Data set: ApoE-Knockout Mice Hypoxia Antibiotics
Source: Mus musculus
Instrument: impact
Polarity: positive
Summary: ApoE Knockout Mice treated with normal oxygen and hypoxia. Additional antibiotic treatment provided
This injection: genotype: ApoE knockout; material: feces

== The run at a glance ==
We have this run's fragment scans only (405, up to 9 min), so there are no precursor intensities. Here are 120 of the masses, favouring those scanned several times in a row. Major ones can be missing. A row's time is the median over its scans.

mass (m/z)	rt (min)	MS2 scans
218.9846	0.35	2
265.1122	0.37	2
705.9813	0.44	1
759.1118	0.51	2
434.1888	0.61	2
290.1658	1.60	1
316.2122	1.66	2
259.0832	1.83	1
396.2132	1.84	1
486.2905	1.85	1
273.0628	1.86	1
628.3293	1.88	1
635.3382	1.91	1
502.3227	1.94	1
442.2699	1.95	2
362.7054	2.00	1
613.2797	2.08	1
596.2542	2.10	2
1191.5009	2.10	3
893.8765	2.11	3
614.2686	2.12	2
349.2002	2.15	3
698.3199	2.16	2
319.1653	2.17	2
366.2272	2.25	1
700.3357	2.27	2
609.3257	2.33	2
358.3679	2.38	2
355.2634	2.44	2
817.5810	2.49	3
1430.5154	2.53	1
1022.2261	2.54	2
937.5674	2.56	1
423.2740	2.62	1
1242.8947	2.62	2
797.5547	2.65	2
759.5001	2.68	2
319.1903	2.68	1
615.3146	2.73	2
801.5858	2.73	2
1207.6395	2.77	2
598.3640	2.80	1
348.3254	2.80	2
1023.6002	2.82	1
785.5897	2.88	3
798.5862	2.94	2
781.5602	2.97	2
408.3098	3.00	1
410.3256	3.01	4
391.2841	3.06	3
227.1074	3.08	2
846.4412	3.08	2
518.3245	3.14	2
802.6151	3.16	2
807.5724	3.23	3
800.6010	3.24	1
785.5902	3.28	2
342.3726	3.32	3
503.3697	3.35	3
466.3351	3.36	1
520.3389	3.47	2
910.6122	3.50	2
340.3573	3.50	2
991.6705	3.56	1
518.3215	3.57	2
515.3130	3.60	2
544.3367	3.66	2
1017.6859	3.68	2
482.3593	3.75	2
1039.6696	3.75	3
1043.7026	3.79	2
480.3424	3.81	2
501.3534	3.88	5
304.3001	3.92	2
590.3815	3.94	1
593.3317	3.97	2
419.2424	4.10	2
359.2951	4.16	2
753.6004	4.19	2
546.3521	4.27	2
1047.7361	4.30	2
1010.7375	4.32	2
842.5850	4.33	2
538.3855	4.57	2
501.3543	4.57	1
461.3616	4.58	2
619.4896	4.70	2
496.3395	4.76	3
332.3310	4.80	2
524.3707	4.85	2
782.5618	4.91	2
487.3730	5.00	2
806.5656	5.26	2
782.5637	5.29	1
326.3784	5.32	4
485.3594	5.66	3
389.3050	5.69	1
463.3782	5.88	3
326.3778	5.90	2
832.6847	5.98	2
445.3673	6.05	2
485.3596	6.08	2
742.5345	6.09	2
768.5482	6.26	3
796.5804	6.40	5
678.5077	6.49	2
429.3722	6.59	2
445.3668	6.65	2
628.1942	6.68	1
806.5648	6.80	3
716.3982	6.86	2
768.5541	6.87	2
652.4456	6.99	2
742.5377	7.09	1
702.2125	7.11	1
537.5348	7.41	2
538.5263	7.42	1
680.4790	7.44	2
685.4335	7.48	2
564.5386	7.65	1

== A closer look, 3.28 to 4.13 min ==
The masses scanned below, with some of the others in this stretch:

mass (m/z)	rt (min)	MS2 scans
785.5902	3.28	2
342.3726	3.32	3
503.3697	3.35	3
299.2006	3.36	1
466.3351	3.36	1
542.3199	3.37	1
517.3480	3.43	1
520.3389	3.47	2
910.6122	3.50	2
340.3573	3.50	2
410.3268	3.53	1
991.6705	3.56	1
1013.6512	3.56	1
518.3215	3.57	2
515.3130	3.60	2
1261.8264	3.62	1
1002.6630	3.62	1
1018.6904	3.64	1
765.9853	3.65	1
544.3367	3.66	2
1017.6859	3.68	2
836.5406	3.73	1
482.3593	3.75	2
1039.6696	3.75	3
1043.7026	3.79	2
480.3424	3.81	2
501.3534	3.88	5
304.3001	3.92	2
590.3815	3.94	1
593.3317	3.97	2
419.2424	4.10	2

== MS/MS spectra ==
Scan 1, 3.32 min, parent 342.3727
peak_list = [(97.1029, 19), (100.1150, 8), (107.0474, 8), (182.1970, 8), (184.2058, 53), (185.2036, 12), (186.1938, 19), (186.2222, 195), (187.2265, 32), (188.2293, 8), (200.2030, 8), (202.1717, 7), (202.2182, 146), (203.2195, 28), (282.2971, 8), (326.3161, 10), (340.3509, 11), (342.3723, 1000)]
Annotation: Best ion formula, uncertain: C22H48NO+. This scan alone may not settle the call. Confidence 0.82.

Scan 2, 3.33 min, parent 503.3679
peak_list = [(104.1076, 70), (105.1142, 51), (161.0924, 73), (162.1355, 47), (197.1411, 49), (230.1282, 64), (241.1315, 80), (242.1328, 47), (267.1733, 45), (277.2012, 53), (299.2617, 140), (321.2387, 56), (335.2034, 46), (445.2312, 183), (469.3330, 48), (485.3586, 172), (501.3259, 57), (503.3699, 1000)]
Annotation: Neutral losses: H2O to 485.3586. Small ions: 105.1142 C3H13N4+, 104.1076 C5H14NO+.

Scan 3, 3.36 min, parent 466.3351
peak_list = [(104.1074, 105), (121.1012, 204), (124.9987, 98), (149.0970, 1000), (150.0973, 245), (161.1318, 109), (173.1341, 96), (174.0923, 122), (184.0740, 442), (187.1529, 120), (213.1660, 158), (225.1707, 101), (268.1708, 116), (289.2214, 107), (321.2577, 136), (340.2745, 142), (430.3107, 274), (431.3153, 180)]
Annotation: Small ions: 149.0970 C10H13O+, 121.1012 C9H13+, 104.1074 C5H14NO+.

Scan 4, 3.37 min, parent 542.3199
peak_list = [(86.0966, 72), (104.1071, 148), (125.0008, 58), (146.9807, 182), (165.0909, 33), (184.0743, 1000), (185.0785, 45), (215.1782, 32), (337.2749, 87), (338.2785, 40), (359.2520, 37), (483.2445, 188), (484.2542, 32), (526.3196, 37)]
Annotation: Assigned product ions: 337.2749 C21H37O3+, 104.1071 C5H14NO+, 86.0966 C5H12N+. Best ion formula, uncertain: C26H50NNaO7P+. Confidence 0.87.

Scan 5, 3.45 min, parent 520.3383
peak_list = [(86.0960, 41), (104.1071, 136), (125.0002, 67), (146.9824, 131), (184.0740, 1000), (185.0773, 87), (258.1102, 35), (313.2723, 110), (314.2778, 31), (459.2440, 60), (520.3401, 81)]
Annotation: Assigned ions: 313.2723 C19H37O3+, 184.0740 C5H15NO4P+, 125.0002 C2H6O4P+, 104.1071 C5H14NO+. A weak lead: LPC 18:2, C26H50NO7P, [M+H]+. Confidence 0.54.

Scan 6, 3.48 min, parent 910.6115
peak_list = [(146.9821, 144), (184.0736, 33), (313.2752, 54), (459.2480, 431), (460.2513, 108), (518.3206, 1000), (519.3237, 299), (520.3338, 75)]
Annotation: Best ion formula, uncertain: C48H90NNaO11P+. This ion alone may not settle the call. Confidence 0.71.

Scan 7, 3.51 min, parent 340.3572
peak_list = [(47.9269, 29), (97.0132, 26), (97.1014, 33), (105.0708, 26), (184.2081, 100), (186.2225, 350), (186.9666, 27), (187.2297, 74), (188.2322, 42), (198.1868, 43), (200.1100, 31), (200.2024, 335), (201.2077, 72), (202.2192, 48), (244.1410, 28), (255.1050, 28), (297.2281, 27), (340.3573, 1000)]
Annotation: Best ion formula, uncertain: C22H46NO+. This scan alone may not settle the call. Confidence 0.82.

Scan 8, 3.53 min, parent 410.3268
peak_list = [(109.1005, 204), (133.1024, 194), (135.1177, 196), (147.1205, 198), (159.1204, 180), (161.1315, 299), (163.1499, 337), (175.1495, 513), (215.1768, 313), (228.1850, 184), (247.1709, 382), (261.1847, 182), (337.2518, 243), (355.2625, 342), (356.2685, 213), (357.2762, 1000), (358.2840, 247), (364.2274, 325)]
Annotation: Composition C24H44NO4+; not identified further. This scan alone may not settle the call. Much of the strong signal is not assigned to this ion.

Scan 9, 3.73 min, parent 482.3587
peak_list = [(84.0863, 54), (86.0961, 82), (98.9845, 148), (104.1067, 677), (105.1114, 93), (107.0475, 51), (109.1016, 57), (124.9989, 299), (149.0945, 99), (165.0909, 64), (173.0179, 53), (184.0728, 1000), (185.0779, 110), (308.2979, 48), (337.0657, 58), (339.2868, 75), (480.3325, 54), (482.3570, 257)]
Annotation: Best ion formula, uncertain: C24H53NO6P+. This ion alone may not settle the call. Confidence 0.67.

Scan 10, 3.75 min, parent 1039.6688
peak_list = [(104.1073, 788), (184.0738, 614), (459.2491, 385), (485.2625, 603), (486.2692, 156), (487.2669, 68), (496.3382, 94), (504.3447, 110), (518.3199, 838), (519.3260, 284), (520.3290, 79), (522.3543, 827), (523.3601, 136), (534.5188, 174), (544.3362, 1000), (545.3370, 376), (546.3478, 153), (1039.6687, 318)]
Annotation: Best ion formula, uncertain: C52H101N2O14P2+. This ion alone may not settle the call. Confidence 0.66.

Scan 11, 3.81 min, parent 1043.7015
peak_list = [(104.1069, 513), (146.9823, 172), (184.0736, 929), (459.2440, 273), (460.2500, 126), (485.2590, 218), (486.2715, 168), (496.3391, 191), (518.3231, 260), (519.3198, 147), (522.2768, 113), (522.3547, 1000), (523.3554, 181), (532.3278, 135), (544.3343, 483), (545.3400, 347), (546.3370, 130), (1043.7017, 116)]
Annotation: Best ion formula, uncertain: C52H105N2O14P2+. This scan alone may not settle the call.

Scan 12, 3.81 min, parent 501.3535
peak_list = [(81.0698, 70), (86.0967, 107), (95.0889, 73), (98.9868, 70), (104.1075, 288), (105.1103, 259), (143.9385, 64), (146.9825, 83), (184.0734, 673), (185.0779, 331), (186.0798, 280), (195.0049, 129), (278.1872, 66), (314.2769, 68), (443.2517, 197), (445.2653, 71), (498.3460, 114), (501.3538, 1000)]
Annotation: Small ions: 104.1075 C5H14NO+, 86.0967 C5H12N+, 81.0698 C6H9+.

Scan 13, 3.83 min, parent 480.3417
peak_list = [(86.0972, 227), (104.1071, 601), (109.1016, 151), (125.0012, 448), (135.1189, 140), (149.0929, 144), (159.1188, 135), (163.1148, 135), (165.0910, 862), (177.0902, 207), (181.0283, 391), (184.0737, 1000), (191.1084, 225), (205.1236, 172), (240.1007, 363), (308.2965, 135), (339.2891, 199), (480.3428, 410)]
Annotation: C24H51NO6P+; most likely C24H50NO6P as [M+H]+. No structure assigned. Confidence 0.90. Likely class: Glycerophospholipids. This scan alone may not settle the call.

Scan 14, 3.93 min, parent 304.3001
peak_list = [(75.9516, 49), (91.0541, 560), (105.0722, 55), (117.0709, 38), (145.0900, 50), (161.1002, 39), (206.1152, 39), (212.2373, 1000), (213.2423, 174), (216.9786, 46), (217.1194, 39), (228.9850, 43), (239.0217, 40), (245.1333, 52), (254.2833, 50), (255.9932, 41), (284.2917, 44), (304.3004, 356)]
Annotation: Composition C21H38N+; not identified further. Confidence 0.98. Likely class: Benzene and substituted derivatives. This scan alone may not settle the call.

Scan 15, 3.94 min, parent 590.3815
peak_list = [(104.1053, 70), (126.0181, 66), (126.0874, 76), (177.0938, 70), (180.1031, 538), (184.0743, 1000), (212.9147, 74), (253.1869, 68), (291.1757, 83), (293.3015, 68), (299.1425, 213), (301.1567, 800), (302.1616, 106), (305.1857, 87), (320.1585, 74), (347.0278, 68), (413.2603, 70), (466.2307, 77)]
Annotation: Probably PC 22:2, C30H56NO8P, as [M+H]+. Confidence 0.76.

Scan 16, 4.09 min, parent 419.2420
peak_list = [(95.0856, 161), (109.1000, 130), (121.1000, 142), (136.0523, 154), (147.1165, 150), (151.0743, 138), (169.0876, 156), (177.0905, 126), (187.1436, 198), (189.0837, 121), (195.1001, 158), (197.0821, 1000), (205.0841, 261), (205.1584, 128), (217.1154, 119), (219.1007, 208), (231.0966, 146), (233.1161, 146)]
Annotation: Composition C24H35O6+; not identified further. This scan alone may not settle the call. Confidence 0.96.

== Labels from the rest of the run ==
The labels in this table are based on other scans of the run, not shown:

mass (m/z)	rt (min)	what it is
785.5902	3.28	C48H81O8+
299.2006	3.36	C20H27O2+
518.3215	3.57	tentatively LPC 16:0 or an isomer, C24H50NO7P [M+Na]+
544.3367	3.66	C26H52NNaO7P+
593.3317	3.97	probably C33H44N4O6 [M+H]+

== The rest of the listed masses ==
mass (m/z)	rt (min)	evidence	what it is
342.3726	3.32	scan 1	tentatively C22H48NO+
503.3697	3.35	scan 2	unknown
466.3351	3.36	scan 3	unknown
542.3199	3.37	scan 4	tentatively C26H50NNaO7P+
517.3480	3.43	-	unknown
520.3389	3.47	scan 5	tentatively LPC 18:2, C26H50NO7P [M+H]+
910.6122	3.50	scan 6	tentatively C48H90NNaO11P+
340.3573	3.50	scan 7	tentatively C22H46NO+
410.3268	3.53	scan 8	probably C24H44NO4+ (the spectrum may be mixed)
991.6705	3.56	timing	probably [2M+H]+ of the molecule that gives 518.3215 (tentatively LPC 16:0 or an isomer)
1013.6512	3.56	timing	probably [2M+Na]+ of the molecule that gives 518.3215 (tentatively LPC 16:0 or an isomer)
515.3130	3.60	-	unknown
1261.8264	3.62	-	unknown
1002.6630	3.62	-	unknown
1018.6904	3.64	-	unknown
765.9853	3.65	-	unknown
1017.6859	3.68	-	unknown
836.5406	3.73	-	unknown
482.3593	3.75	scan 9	tentatively C24H53NO6P+
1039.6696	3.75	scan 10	tentatively C52H101N2O14P2+
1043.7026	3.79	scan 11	tentatively C52H105N2O14P2+
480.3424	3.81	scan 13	probably C24H50NO6P [M+H]+
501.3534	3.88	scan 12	unknown
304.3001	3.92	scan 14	probably C21H38N+
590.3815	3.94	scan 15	likely PC 22:2, C30H56NO8P [M+H]+
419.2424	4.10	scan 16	probably C24H35O6+

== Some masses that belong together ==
- At 3.57 min, 3 masses probably come from one molecule, tentatively LPC 16:0 or an isomer (C24H50NO7P): 518.3215 [M+Na]+, 991.6705 [2M+H]+ and 1013.6512 [2M+Na]+.